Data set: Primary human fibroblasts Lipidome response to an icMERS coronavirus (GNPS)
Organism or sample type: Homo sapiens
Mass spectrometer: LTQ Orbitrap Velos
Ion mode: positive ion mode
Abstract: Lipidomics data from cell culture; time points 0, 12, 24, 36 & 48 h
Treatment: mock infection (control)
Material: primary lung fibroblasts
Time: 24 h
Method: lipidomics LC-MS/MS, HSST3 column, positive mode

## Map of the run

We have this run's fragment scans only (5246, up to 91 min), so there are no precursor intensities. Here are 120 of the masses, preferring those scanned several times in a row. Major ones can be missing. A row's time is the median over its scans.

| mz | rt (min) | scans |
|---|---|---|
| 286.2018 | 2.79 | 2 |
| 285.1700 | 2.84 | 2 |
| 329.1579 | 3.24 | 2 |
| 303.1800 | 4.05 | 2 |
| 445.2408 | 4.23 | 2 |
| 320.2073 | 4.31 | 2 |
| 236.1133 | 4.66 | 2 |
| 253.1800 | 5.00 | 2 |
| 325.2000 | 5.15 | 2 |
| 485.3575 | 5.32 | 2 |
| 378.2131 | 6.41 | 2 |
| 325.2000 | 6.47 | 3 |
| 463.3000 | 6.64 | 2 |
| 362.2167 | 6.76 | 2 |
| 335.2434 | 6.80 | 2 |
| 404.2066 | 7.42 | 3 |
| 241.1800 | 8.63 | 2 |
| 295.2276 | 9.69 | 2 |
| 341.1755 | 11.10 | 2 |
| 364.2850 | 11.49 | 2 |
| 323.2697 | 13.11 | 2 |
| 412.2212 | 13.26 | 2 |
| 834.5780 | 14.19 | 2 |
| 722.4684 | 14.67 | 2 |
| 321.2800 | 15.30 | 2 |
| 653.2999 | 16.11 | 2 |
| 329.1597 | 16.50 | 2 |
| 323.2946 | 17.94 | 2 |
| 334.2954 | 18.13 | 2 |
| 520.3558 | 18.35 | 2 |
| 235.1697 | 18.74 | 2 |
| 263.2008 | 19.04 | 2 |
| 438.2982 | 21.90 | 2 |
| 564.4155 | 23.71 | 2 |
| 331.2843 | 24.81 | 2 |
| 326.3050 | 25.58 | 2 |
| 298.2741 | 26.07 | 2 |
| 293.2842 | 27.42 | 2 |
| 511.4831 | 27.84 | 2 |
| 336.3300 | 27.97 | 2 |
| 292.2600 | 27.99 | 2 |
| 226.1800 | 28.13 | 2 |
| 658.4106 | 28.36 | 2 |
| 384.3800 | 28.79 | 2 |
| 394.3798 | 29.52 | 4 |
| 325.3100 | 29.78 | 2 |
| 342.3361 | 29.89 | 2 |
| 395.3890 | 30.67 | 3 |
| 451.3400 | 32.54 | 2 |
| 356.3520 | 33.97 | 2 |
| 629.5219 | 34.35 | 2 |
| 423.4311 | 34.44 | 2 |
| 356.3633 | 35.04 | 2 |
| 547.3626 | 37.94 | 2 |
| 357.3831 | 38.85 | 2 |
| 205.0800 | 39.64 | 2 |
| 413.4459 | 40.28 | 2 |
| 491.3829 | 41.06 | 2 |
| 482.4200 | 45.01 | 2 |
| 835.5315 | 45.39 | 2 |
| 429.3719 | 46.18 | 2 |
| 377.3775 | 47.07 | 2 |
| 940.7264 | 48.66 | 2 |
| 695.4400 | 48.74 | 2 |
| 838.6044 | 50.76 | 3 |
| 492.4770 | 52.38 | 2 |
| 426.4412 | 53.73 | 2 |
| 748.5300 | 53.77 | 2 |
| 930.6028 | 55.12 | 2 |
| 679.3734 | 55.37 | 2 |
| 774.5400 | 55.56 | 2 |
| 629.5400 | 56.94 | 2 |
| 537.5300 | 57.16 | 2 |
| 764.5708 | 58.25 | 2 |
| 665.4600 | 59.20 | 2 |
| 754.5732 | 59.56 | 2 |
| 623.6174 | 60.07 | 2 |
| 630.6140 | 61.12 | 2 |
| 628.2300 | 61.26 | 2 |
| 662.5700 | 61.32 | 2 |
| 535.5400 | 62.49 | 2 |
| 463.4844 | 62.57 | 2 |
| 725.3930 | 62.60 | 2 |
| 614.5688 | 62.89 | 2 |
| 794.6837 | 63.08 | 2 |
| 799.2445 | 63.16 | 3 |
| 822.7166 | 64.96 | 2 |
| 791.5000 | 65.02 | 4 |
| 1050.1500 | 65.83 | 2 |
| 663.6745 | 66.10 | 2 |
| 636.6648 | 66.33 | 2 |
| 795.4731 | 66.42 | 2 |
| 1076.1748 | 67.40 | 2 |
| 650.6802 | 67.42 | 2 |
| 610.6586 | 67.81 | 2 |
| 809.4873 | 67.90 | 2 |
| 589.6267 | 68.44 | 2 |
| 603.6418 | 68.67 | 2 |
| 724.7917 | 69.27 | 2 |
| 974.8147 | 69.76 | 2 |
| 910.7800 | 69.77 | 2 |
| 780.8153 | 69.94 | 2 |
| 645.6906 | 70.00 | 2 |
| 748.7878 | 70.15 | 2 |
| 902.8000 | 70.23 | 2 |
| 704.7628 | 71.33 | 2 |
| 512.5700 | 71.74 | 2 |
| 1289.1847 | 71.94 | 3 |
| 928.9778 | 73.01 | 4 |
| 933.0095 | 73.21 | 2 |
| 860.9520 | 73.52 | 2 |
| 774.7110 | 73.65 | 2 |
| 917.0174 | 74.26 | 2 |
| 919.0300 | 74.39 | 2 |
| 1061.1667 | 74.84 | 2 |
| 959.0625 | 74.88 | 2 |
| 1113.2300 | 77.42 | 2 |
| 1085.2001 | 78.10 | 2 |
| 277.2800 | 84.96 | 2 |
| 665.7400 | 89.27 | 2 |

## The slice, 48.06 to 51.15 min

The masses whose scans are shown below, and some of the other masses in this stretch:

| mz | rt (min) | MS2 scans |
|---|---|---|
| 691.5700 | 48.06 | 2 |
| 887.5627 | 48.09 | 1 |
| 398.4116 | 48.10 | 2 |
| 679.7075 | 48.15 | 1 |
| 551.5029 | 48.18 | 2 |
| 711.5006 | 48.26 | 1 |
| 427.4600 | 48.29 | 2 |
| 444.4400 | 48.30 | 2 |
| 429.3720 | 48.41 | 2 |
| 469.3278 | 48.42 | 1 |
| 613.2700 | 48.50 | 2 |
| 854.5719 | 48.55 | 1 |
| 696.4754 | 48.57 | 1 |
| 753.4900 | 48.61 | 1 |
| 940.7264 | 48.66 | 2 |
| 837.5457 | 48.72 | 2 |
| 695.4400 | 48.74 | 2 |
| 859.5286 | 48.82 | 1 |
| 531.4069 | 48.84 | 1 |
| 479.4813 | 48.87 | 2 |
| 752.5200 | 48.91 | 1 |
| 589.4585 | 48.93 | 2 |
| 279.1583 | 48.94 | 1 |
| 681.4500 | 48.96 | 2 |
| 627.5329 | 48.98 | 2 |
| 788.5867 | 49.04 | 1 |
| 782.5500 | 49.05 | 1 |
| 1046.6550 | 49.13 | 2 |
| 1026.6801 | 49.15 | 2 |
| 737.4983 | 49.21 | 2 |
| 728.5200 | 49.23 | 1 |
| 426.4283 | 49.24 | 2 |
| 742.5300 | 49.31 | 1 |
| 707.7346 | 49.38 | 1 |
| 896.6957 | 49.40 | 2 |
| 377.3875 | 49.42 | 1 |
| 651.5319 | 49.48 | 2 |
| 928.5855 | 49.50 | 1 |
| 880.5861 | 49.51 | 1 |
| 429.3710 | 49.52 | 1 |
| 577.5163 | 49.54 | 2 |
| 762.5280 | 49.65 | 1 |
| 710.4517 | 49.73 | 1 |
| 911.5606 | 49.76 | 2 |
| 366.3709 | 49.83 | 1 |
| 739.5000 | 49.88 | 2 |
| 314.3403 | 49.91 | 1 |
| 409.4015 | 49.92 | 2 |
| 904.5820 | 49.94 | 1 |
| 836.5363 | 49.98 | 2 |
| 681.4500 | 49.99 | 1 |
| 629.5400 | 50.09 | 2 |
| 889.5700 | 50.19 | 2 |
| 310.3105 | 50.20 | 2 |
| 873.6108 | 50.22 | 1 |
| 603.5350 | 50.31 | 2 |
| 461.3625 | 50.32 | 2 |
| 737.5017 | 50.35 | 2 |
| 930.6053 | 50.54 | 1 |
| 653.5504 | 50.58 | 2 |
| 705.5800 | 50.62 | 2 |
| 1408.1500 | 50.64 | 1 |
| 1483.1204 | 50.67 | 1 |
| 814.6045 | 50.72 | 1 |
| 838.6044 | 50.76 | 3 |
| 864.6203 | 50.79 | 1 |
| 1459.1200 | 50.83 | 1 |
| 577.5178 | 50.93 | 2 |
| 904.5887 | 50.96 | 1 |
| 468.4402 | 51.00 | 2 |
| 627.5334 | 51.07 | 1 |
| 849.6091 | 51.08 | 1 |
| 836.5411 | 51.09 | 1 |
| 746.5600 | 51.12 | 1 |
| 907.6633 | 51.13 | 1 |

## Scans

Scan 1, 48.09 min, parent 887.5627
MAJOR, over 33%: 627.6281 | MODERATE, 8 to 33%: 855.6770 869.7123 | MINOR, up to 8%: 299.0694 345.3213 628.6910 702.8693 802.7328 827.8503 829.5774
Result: Best ion formula, uncertain: C47H84O13P+. This scan alone may not settle the call. Much of the strong signal is not assigned to this ion.

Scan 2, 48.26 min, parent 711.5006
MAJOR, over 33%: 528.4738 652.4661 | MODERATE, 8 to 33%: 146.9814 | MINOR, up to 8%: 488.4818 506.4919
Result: Tentative formulas, best first: C37H73N2NaO7P+, score 0.13. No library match.

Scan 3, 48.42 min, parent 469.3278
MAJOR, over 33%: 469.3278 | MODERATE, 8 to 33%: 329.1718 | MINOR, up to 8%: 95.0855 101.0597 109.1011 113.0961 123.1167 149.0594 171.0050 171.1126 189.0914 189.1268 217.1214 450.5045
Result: Best ion formula, uncertain: C28H46NaO4+. Class: Benzene and substituted derivatives.
Peak formulas, by exact mass: 95.0855 = C7H11+; 101.0597 = C5H9O2+; 109.1011 = C8H13+; 113.0961 = C7H13O+; 123.1167 = C9H15+; 149.0594 = C9H9O2+; 189.0914 = C12H13O2+; 189.1268 = C13H17O+; 329.1718 = C18H26NaO4+; 469.3278 = C28H46NaO4+ (precursor)

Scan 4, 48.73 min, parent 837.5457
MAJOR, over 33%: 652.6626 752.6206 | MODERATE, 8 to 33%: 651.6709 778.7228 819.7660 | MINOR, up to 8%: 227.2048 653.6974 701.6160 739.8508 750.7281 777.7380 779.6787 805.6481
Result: Best ion formula, uncertain: C50H78O8P+. Another ion of the same compound would help confirm this. Much of the strong signal is not assigned to this ion.

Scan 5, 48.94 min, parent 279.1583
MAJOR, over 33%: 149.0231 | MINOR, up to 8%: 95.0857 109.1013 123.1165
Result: C16H22O4, [M+H]+: Dibutyl phthalate or an isomer (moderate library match). CCCCOC(=O)c1ccccc1C(=O)OCCCC. (Benzenoids > Benzene and substituted derivatives).
Peak formulas, by exact mass: 95.0857 = C7H11+; 109.1013 = C8H13+; 123.1165 = C9H15+; 149.0231 = C8H5O3+

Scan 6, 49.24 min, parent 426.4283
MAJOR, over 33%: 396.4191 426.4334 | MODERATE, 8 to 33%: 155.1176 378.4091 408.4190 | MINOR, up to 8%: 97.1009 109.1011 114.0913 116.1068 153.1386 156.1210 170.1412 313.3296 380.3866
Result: Ion C27H56NO2+, likely [M+H]+ of C27H55NO2; structure open.
Peak formulas, by exact mass: 116.1068 = C6H14NO+; 378.4091 = C26H52N+; 380.3866 = C25H50NO+; 396.4191 = C26H54NO+; 408.4190 = C27H54NO+; 426.4334 = C27H56NO2+ (precursor)

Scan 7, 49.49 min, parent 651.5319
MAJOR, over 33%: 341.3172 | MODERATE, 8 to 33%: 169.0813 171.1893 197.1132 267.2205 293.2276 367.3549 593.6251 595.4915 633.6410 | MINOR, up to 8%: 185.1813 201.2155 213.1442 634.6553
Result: Ion C43H71O4+, likely [M+H-H2O]+ of C43H72O5; structure open. Class: Glycerolipids. This scan alone may not settle the call.
Peak formulas, by exact mass: 293.2276 = C22H29+; 341.3172 = C25H41+; 367.3549 = C24H47O2+

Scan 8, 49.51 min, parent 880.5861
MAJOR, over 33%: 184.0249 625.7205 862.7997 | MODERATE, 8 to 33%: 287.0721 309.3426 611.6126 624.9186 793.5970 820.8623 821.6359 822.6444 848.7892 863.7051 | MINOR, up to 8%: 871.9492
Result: Best ion formula, uncertain: C45H87NO13P+. Another ion of the same compound would help confirm this.

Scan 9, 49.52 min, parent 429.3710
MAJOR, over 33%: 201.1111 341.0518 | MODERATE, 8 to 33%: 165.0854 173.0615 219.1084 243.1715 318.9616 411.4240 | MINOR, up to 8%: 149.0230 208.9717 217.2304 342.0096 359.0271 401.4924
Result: Best ion formula, uncertain: C27H50NaO2+. Another ion of the same compound would help confirm this.

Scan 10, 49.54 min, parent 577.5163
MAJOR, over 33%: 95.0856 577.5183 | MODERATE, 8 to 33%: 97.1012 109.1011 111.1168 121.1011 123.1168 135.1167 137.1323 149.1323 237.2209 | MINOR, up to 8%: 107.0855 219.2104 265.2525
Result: Composition C37H69O4+; not identified further. Class: Glycerolipids.
Peak formulas, by exact mass: 95.0856 = C7H11+; 97.1012 = C7H13+; 107.0855 = C8H11+; 109.1011 = C8H13+; 111.1168 = C8H15+; 121.1011 = C9H13+; 123.1168 = C9H15+; 135.1167 = C10H15+; 137.1323 = C10H17+; 149.1323 = C11H17+; 219.2104 = C16H27+; 237.2209 = C16H29O+; 265.2525 = C18H33O+; 577.5183 = C37H69O4+ (precursor)

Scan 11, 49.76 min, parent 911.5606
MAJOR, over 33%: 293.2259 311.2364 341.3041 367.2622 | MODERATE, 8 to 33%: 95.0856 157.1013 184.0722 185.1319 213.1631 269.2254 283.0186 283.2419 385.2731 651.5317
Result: Ion C49H84O13P+, likely [M+H]+ of C49H83O13P; structure open. Class: Glycerophospholipids.
Peak formulas, by exact mass: 95.0856 = C7H11+; 157.1013 = C12H13+; 185.1319 = C14H17+; 213.1631 = C16H21+; 269.2254 = C20H29+; 283.2419 = C21H31+; 341.3041 = C21H41O3+

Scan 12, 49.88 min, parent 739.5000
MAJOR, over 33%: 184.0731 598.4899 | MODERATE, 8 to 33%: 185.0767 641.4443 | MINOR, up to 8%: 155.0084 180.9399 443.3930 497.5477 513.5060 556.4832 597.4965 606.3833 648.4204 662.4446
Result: Tentatively the lipid PC 32:6 (C40H68NO8P, [M+NH4]+).
Peak formulas, by exact mass: 184.0731 = C5H15NO4P+; 556.4832 = C33H67NO3P+

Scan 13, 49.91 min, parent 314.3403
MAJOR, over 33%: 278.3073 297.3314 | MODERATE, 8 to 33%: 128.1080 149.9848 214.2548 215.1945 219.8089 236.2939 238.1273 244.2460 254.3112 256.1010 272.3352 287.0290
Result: Precursor loses C6H6 to 236.2939. No formula scored well. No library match.

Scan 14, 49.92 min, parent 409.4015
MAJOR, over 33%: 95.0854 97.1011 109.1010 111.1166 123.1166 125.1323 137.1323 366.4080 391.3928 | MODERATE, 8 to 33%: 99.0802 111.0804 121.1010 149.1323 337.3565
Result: Ion C27H53O2+, likely [M+H]+ of C27H52O2; structure open.
Peak formulas, by exact mass: 95.0854 = C7H11+; 97.1011 = C7H13+; 99.0802 = C6H11O+; 109.1010 = C8H13+; 111.0804 = C7H11O+; 111.1166 = C8H15+; 121.1010 = C9H13+; 123.1166 = C9H15+; 125.1323 = C9H17+; 137.1323 = C10H17+; 149.1323 = C11H17+; 391.3928 = C27H51O+

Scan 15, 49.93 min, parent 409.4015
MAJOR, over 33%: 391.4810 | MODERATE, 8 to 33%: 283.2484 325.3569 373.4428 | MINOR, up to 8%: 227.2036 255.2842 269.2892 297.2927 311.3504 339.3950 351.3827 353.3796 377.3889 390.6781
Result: Composition C27H53O2+; not identified further. This scan alone may not settle the call. Much of the strong signal is not assigned to this ion.

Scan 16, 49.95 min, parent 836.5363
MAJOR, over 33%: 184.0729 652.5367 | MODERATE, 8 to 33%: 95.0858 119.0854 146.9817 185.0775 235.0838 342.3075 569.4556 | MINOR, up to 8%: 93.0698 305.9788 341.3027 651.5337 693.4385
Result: Tentatively the lipid PS 40:6 (C46H78NO10P, [M+H]+).
Peak formulas, by exact mass: 93.0698 = C7H9+; 95.0858 = C7H11+; 119.0854 = C9H11+; 184.0729 = C5H15NO4P+; 341.3027 = C21H41O3+

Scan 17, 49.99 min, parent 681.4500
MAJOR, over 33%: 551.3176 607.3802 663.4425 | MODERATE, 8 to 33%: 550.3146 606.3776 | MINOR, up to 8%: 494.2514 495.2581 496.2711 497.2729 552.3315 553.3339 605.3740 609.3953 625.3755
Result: Precursor loses H2O to 663.4425. No formula scored well. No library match.

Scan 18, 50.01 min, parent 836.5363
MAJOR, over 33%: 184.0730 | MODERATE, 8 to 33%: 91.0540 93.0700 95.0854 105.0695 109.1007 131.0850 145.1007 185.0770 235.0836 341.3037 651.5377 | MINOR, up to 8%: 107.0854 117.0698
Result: Best ion formula, uncertain: C46H79NO10P+. This scan alone may not settle the call.
Peak formulas, by exact mass: 91.0540 = C7H7+; 93.0700 = C7H9+; 95.0854 = C7H11+; 105.0695 = C8H9+; 107.0854 = C8H11+; 109.1007 = C8H13+; 117.0698 = C9H9+; 131.0850 = C10H11+; 145.1007 = C11H13+; 184.0730 = C5H15NO4P+; 341.3037 = C21H41O3+

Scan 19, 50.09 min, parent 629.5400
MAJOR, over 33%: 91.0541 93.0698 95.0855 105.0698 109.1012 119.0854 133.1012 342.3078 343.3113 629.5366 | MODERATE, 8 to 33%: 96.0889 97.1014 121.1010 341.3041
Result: Best ion formula, uncertain: C41H71O4+.

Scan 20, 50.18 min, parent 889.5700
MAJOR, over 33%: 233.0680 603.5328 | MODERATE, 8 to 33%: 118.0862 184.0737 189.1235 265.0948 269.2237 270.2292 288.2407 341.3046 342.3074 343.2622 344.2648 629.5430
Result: By mass alone: 118.0862 C5H12NO2+. No formula scored well. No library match.

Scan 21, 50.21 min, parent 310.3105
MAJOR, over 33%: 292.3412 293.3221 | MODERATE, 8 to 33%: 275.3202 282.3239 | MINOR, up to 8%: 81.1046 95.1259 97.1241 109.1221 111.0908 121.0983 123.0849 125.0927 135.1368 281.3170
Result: Composition C20H40NO+; not identified further. This scan alone may not settle the call. Much of the strong signal is not assigned to this ion.

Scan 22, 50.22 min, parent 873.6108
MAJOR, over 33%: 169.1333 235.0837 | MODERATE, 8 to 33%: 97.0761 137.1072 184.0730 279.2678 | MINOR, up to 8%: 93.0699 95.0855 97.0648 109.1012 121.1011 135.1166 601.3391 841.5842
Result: Best ion formula, uncertain: C46H90KO12+. Another ion of the same compound would help confirm this. Much of the strong signal is not assigned to this ion.

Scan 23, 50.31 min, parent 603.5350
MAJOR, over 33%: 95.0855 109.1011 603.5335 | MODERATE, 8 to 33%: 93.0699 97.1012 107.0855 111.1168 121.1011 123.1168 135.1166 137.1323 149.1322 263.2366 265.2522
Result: Ion C39H71O4+, likely [M+H-H2O]+ of C39H72O5; structure open. Class: Glycerolipids.
Peak formulas, by exact mass: 93.0699 = C7H9+; 95.0855 = C7H11+; 97.1012 = C7H13+; 107.0855 = C8H11+; 109.1011 = C8H13+; 111.1168 = C8H15+; 121.1011 = C9H13+; 123.1168 = C9H15+; 135.1166 = C10H15+; 137.1323 = C10H17+; 149.1322 = C11H17+; 263.2366 = C18H31O+; 265.2522 = C18H33O+; 603.5335 = C39H71O4+ (precursor)

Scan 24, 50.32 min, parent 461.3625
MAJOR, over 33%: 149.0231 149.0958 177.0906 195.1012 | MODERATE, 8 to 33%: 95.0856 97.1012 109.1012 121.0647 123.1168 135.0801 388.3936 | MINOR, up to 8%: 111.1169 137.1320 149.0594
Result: Ion C29H49O4+, likely [M+H]+ of C29H48O4; structure open.
Peak formulas, by exact mass: 95.0856 = C7H11+; 97.1012 = C7H13+; 109.1012 = C8H13+; 111.1169 = C8H15+; 121.0647 = C8H9O+; 123.1168 = C9H15+; 135.0801 = C9H11O+; 137.1320 = C10H17+; 149.0231 = C8H5O3+; 149.0594 = C9H9O2+; 149.0958 = C10H13O+; 177.0906 = C11H13O2+; 195.1012 = C11H15O3+

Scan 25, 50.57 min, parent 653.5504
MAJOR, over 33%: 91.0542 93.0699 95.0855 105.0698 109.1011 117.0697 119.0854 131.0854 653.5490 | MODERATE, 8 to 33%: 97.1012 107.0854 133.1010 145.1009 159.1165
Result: Composition C43H73O4+; not identified further. Class: Glycerolipids.
Peak formulas, by exact mass: 91.0542 = C7H7+; 93.0699 = C7H9+; 95.0855 = C7H11+; 97.1012 = C7H13+; 105.0698 = C8H9+; 107.0854 = C8H11+; 109.1011 = C8H13+; 117.0697 = C9H9+; 119.0854 = C9H11+; 131.0854 = C10H11+; 133.1010 = C10H13+; 145.1009 = C11H13+; 159.1165 = C12H15+; 653.5490 = C43H73O4+ (precursor)

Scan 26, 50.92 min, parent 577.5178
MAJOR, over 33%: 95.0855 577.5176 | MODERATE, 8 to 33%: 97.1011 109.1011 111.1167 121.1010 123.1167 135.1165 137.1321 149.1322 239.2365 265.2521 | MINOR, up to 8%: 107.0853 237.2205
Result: Composition C37H69O4+; not identified further. Class: Glycerolipids.
Peak formulas, by exact mass: 95.0855 = C7H11+; 97.1011 = C7H13+; 107.0853 = C8H11+; 109.1011 = C8H13+; 111.1167 = C8H15+; 121.1010 = C9H13+; 123.1167 = C9H15+; 135.1165 = C10H15+; 137.1321 = C10H17+; 149.1322 = C11H17+; 237.2205 = C16H29O+; 239.2365 = C16H31O+; 265.2521 = C18H33O+; 577.5176 = C37H69O4+ (precursor)

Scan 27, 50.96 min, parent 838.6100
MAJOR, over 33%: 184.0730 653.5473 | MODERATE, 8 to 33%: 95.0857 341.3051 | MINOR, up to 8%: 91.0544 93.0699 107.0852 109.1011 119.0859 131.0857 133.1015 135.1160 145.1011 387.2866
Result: By mass alone: 109.1011 C8H13+, 95.0857 C7H11+. No formula scored well. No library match.

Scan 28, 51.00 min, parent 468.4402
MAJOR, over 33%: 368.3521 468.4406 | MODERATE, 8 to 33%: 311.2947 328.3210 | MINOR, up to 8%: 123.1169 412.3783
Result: Best ion formula, uncertain: C29H58NO3+.
Chance of each structure for C29H57NO3 [M+H]+: CCCCCCCCCCCCCCCCCC(=O)OCCN1C(C)(C)CC(O)CC1(C)C 46%; other 54%
Peak formulas, by exact mass: 311.2947 = C20H39O2+; 328.3210 = C20H42NO2+; 368.3521 = C23H46NO2+; 412.3783 = C25H50NO3+; 468.4406 = C29H58NO3+ (precursor)

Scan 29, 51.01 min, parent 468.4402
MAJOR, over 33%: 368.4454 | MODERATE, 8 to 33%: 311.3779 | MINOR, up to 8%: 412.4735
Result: Composition C29H58NO3+; not identified further. This scan alone may not settle the call. Much of the strong signal is not assigned to this ion.

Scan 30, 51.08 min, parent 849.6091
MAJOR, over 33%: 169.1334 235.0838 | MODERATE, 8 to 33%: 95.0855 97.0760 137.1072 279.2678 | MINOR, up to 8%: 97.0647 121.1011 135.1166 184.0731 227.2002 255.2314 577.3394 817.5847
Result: By mass alone: 137.1072 C8H13N2+, 135.1166 C10H15+, 121.1011 C9H13+, 97.0760 C5H9N2+, 95.0855 C7H11+. No formula scored well. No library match.

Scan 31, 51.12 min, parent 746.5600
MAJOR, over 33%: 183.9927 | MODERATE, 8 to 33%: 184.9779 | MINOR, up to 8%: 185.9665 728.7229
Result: Tentative formulas, best first: C41H82NO6P2+, score 0.20. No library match.

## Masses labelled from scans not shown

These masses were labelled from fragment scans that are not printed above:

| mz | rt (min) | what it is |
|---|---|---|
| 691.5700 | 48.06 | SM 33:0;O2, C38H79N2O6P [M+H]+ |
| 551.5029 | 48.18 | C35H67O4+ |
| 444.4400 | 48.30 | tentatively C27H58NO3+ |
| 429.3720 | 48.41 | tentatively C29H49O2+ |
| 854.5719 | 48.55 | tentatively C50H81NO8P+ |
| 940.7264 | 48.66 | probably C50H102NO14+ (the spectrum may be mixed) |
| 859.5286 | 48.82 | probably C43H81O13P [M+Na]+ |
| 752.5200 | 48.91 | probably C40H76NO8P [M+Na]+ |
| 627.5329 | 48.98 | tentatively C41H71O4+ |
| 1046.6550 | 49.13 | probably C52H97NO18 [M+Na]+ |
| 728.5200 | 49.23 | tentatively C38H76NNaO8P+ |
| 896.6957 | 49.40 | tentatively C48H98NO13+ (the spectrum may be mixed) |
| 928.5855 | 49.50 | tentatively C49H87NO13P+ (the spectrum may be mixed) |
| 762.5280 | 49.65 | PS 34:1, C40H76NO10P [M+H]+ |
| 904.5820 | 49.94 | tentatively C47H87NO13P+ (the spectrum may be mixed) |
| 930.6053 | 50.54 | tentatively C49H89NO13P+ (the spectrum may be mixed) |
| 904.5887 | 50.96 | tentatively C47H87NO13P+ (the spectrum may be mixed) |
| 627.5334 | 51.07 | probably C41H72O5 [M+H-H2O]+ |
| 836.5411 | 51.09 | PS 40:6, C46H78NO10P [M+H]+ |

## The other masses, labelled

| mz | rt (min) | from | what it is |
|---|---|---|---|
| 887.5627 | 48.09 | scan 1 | tentatively C47H84O13P+ (the spectrum may be mixed) |
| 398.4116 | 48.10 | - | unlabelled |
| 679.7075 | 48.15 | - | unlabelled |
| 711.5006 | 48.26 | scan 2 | unlabelled |
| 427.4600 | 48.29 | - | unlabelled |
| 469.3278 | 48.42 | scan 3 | tentatively C28H46NaO4+ |
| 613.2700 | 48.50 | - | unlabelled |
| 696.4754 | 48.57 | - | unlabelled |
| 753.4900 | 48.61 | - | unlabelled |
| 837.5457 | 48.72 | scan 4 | tentatively C50H78O8P+ (the spectrum may be mixed) |
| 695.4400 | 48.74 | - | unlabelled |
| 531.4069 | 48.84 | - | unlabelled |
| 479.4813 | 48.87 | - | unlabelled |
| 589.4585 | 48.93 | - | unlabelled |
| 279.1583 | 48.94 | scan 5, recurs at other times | tentatively Dibutyl phthalate or an isomer, C16H22O4 [M+H]+, usually a lab contaminant (perhaps background, or a peak's tail) |
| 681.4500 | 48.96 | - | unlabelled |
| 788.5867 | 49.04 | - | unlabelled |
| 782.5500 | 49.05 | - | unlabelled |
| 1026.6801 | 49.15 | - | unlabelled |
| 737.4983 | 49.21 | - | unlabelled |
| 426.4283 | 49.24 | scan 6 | probably C27H55NO2 [M+H]+ |
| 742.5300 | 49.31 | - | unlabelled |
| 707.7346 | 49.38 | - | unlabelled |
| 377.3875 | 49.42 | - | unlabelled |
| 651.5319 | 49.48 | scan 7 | probably C43H72O5 [M+H-H2O]+ |
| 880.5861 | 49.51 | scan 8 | tentatively C45H87NO13P+ |
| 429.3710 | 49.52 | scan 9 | tentatively C27H50NaO2+ |
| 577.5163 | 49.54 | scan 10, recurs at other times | C37H69O4+ (perhaps background, or a peak's tail) |
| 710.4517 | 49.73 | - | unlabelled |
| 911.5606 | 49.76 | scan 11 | probably C49H83O13P [M+H]+ |
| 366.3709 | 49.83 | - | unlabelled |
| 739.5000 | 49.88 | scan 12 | tentatively PC 32:6, C40H68NO8P [M+NH4]+ |
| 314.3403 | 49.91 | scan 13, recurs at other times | unlabelled (perhaps background, or a peak's tail) |
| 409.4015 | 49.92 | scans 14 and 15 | probably C27H52O2 [M+H]+ |
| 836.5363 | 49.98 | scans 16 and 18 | tentatively PS 40:6, C46H78NO10P [M+H]+ |
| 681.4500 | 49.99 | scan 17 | unlabelled |
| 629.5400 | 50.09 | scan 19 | perhaps an isotope peak of C41H71O4+ |
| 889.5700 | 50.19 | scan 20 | unlabelled |
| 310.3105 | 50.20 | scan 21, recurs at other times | probably C20H40NO+ (the spectrum may be mixed) (perhaps background, or a peak's tail) |
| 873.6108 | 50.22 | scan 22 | tentatively C46H90KO12+ (the spectrum may be mixed) |
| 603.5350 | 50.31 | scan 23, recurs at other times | probably C39H72O5 [M+H-H2O]+ (perhaps background, or a peak's tail) |
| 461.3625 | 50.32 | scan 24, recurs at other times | probably C29H48O4 [M+H]+ (perhaps background, or a peak's tail) |
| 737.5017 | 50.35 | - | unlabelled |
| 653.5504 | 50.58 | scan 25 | C43H73O4+ |
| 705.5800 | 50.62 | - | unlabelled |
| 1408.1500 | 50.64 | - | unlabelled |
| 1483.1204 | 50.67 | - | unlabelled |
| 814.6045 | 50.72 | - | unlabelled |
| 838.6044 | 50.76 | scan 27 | unlabelled |
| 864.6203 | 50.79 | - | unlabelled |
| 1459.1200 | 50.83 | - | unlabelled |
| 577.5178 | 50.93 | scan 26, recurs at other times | C37H69O4+ (perhaps background, or a peak's tail) |
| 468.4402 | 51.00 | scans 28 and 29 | tentatively C29H58NO3+ |
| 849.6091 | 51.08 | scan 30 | unlabelled |
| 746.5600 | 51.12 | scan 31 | unlabelled |
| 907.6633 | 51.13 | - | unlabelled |